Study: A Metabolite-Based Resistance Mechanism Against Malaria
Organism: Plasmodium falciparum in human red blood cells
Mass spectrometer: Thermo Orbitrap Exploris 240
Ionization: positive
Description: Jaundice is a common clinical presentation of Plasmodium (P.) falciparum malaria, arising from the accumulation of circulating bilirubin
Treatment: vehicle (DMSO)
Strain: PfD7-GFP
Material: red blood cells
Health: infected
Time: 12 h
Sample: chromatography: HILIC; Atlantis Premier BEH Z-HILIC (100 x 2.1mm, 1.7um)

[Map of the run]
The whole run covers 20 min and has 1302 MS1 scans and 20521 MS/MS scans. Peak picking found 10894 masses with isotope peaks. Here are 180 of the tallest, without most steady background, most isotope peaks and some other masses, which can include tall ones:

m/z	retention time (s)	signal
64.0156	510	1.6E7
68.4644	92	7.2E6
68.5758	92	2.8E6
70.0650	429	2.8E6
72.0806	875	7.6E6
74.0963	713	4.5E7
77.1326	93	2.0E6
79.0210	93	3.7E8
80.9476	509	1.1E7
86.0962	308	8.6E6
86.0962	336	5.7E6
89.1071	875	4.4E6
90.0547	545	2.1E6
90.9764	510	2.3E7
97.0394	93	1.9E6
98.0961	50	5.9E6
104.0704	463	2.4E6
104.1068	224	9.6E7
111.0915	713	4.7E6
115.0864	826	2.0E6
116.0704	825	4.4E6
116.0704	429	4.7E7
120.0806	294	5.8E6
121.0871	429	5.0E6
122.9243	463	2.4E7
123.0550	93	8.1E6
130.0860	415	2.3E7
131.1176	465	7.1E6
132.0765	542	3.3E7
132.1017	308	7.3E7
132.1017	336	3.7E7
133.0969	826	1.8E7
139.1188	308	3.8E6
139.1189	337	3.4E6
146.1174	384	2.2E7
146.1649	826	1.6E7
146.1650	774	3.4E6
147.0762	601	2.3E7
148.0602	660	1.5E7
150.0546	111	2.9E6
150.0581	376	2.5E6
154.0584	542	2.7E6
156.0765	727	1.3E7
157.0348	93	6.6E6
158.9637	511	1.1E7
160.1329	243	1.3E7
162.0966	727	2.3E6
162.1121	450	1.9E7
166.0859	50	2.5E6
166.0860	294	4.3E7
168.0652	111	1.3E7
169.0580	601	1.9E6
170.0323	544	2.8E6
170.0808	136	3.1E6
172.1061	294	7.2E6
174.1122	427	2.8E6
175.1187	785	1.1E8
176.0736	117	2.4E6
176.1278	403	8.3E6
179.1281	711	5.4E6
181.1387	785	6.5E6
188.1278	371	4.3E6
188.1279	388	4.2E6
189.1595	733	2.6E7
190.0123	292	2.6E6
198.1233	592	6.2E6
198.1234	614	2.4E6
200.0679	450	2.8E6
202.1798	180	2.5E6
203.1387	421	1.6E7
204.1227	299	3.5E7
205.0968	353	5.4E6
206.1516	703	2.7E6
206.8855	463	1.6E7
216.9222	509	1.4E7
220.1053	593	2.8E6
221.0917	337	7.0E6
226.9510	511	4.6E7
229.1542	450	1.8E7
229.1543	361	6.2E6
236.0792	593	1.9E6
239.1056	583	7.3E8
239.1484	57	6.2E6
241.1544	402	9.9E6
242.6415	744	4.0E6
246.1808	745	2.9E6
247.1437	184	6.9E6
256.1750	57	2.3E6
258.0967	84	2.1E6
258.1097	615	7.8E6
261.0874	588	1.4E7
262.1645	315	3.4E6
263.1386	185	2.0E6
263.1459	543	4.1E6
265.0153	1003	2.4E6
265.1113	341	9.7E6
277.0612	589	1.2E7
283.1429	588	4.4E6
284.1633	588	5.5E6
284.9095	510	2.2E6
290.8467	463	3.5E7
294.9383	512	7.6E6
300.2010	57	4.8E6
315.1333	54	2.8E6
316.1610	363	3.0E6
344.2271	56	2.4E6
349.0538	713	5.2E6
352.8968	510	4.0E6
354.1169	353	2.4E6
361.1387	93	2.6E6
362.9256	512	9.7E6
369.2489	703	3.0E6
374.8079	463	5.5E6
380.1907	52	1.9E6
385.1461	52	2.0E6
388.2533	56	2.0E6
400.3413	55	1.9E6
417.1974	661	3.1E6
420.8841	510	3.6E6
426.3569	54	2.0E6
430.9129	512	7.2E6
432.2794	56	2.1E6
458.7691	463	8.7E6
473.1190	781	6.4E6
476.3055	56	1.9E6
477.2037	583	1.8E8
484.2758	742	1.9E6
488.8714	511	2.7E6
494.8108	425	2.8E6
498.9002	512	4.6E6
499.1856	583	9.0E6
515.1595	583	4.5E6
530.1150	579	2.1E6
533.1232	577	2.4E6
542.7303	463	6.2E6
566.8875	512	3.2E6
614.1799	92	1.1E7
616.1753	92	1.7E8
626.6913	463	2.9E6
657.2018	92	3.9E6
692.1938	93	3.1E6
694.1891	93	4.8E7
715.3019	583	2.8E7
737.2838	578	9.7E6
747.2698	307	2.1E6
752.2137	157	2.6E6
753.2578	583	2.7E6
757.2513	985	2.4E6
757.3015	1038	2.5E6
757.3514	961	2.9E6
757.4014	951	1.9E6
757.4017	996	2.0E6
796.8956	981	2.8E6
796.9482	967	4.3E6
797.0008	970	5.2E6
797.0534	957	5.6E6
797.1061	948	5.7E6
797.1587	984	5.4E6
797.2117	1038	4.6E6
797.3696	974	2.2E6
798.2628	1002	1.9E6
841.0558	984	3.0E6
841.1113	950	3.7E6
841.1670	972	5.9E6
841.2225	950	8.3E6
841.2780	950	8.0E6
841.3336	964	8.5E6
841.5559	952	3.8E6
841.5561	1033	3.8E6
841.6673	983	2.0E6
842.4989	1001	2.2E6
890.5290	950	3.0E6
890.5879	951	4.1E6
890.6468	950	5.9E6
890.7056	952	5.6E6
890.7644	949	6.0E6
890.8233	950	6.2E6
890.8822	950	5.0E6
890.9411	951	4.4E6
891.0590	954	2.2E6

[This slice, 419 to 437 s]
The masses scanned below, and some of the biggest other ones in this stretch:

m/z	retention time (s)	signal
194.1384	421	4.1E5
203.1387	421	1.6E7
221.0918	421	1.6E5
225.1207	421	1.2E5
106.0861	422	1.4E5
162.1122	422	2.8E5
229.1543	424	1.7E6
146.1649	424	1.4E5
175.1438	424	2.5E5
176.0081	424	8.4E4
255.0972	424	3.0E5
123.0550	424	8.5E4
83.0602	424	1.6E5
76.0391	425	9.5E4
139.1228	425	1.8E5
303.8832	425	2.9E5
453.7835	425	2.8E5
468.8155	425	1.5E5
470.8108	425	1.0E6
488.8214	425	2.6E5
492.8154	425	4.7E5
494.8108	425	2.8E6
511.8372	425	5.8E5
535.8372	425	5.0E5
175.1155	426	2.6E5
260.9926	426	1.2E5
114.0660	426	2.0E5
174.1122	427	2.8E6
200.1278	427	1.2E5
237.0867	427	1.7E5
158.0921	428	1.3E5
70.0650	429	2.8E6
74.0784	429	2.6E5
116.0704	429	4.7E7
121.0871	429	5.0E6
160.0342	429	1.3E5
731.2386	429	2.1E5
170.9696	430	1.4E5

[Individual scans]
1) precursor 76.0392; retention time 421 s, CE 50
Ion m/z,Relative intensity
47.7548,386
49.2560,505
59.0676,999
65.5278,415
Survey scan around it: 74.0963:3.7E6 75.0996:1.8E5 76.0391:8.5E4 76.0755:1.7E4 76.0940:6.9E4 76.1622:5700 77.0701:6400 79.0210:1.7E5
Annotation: Best ion formula, uncertain: C2H6NO2+. A better scan would help confirm this. Some main peaks are unassigned, so the spectrum may be mixed. The spectrum may be mixed.

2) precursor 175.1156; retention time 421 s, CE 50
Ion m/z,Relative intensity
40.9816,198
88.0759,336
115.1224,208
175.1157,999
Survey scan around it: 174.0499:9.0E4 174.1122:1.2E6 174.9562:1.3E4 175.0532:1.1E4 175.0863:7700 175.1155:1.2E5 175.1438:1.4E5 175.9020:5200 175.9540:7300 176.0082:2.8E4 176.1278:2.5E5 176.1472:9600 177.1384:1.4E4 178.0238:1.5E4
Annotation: Composition C8H16NO3+; not identified further. The selected precursor is its M+1 isotope peak. The spectrum may be mixed.

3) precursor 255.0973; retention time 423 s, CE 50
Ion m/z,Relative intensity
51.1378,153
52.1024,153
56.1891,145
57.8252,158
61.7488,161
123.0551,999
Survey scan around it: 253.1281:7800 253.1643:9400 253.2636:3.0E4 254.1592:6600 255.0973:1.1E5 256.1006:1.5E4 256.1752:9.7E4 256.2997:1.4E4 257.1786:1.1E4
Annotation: Composition C11H15N2O5+; not identified further. A better scan would help confirm this. Confidence 0.98.
Peak formulas, by exact mass:
  123.0551 C6H7N2O+

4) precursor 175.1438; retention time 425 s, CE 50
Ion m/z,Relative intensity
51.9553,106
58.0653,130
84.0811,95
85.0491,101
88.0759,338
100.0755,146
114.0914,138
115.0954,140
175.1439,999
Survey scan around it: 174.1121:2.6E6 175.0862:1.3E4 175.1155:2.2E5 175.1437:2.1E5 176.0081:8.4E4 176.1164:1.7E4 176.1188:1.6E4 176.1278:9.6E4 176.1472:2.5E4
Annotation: Composition C8H19N2O2+; not identified further. Confidence 0.99.
Peak formulas, by exact mass:
  175.1439 C8H19N2O2+ (precursor)
  114.0914 C6H12NO+ (loss of C2H7NO)
  100.0755 C5H10NO+ (loss of C3H9NO)
  88.0759 C4H10NO+ (loss of C4H9NO)
  84.0811 C5H10N+ (loss of C3H9NO2)
  58.0653 C3H8N+

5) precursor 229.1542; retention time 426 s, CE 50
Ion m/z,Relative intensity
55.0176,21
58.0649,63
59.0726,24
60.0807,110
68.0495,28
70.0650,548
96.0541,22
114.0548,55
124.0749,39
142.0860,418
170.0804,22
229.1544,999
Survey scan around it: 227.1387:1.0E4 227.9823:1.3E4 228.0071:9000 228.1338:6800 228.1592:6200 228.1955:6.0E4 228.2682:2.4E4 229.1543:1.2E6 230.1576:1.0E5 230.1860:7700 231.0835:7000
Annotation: [M]+ of C11H21N2O3; best candidate, uncertain: Tmap, CC(C(=O)N1CCCC1C(=O)[O-])[N+](C)(C)C. Confidence 0.70. Likely class: Carboxylic acids and derivatives.
Chance of each structure for C11H20N2O3 [M]+:
  0.70 Tmap, CC(C(=O)N1CCCC1C(=O)[O-])[N+](C)(C)C
  0.30 none of these
Peak formulas, by exact mass:
  229.1544 C11H21N2O3+ (precursor)
  142.0860 C7H12NO2+ (loss of C4H9NO)
  124.0749 C7H10NO+
  114.0548 C5H8NO2+
  70.0650 C4H8N+
  68.0495 C4H6N+
  60.0807 C3H10N+
  58.0649 C3H8N+

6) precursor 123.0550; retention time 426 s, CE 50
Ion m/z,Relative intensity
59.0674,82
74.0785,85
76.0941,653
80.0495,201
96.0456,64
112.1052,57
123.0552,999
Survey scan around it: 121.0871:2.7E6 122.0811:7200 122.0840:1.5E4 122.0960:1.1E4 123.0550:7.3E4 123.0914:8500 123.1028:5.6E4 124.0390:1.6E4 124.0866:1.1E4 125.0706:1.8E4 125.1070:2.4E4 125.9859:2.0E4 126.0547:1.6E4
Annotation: Best ion formula, uncertain: C6H7N2O+. May be an in-source fragment.

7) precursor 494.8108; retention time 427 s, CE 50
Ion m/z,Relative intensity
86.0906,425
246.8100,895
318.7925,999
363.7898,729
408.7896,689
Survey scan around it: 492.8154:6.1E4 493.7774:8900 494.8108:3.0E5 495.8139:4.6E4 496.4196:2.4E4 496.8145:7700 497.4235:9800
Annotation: Likely inorganic or metal-containing ion. Confidence 0.80.

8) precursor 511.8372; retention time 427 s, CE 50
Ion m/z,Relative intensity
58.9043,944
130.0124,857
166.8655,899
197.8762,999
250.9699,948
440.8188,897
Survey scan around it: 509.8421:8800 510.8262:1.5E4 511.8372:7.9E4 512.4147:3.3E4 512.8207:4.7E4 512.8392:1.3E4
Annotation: Likely inorganic or metal-containing ion. Confidence 0.65.

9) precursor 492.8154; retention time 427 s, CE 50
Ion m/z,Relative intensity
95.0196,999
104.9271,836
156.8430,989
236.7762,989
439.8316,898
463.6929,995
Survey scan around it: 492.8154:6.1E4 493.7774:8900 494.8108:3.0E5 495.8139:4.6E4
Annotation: Likely inorganic or metal-containing ion. Confidence 0.65.

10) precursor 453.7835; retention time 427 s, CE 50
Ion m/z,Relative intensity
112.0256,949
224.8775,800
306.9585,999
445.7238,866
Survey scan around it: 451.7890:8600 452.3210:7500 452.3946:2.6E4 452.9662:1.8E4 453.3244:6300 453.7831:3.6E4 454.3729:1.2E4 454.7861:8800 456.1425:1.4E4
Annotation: Likely inorganic or metal-containing ion. Confidence 0.65.

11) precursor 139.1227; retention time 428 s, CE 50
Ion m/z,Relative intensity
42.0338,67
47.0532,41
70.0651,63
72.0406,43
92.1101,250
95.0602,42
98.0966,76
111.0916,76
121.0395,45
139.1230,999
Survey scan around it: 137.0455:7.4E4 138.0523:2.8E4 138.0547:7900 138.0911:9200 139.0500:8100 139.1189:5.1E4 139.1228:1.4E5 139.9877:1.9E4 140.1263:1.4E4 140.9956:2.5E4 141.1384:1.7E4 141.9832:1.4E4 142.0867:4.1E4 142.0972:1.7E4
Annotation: Composition C8H15N2+; not identified further.

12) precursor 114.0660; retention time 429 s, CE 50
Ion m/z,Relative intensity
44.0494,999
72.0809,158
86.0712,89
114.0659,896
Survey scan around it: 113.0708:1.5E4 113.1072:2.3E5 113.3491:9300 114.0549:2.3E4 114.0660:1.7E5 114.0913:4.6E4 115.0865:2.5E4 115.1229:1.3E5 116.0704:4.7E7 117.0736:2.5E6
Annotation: Likely Creatinine, CN1CC(=O)NC1=N (C4H7N3O, [M+H]+). Confidence 0.87. Likely class: Carboxylic acids and derivatives.
Chance of each structure for C4H7N3O [M+H]+:
  0.87 Creatinine, CN1CC(=O)NC1=N
  0.13 none of these
Peak formulas, by exact mass:
  114.0659 C4H8N3O+ (precursor)
  86.0712 C3H8N3+ (loss of CO)
  44.0494 C2H6N+ (loss of C2H2N2O)

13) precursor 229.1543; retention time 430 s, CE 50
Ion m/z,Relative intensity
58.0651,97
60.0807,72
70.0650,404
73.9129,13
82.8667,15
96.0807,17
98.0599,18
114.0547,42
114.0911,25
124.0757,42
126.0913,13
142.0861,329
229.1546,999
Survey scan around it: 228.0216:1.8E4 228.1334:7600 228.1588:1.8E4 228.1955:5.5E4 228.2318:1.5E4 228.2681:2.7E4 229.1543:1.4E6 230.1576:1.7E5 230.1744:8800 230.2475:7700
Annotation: [M]+ of C11H21N2O3; best candidate, uncertain: Tmap, CC(C(=O)N1CCCC1C(=O)[O-])[N+](C)(C)C. Confidence 0.69. Likely class: Carboxylic acids and derivatives.
Chance of each structure for C11H20N2O3 [M]+:
  0.69 Tmap, CC(C(=O)N1CCCC1C(=O)[O-])[N+](C)(C)C
  0.31 none of these
Peak formulas, by exact mass:
  229.1546 C11H21N2O3+ (precursor)
  142.0861 C7H12NO2+ (loss of C4H9NO)
  124.0757 C7H10NO+
  114.0911 C6H12NO+
  114.0547 C5H8NO2+
  98.0599 C5H8NO+
  96.0807 C6H10N+
  70.0650 C4H8N+
  60.0807 C3H10N+
  58.0651 C3H8N+

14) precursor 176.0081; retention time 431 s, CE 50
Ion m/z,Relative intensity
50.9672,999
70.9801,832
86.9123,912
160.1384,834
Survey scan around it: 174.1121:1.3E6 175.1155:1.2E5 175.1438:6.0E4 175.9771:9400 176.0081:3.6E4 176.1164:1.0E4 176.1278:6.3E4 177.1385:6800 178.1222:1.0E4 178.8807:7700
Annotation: Likely inorganic or metal-containing ion. Confidence 0.65. The spectrum may be mixed.

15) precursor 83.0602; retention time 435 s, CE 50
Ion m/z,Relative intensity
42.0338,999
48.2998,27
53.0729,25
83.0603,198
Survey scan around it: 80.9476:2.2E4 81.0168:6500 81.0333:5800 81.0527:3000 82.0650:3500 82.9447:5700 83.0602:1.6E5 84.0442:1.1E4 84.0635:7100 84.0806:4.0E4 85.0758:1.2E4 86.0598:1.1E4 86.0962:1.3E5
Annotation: Composition C4H7N2+; not identified further. A better scan would help confirm this. Confidence 0.98.
Peak formulas, by exact mass:
  83.0603 C4H7N2+ (precursor)
  42.0338 C2H4N+ (loss of C2H3N)

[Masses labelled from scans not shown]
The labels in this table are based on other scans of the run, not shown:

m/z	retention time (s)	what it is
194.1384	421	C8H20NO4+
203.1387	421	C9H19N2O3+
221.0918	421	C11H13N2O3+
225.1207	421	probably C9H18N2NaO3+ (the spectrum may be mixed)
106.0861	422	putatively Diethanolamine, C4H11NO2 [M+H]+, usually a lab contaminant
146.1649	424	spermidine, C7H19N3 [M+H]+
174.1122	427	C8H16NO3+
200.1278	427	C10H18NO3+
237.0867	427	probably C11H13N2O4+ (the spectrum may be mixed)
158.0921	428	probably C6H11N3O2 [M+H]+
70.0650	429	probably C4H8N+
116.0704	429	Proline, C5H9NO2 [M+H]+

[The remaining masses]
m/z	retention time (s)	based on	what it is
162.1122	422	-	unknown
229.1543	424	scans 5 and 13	tentatively Tmap, C11H21N2O3 [M]+
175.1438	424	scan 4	C8H19N2O2+
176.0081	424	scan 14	probably an inorganic or metal-containing ion
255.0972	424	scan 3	probably C11H15N2O5+
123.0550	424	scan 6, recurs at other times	tentatively C6H7N2O+ (perhaps background, or a peak's tail)
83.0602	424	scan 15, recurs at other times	probably C4H7N2+ (perhaps background, or a peak's tail)
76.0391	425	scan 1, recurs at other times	tentatively C2H6NO2+ (the spectrum may be mixed) (perhaps background, or a peak's tail)
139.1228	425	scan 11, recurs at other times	probably C8H15N2+ (perhaps background, or a peak's tail)
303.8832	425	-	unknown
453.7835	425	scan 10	probably an inorganic or metal-containing ion
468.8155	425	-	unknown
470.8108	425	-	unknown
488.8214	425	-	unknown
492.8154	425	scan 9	probably an inorganic or metal-containing ion
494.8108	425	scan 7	probably an inorganic or metal-containing ion
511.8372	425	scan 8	probably an inorganic or metal-containing ion
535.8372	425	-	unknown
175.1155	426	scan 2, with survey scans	probably an isotope peak of 174.1122
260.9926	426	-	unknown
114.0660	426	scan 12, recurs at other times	likely Creatinine, C4H7N3O [M+H]+ (perhaps background, or a peak's tail)
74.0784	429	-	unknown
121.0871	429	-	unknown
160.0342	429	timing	probably [M+2Na-H]+ of the molecule that gives 116.0704 (Proline)
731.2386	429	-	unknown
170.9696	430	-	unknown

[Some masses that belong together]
- At 429 s, 2 masses probably come from one molecule, Proline (C5H9NO2): 116.0704 [M+H]+ and 160.0342 [M+2Na-H]+.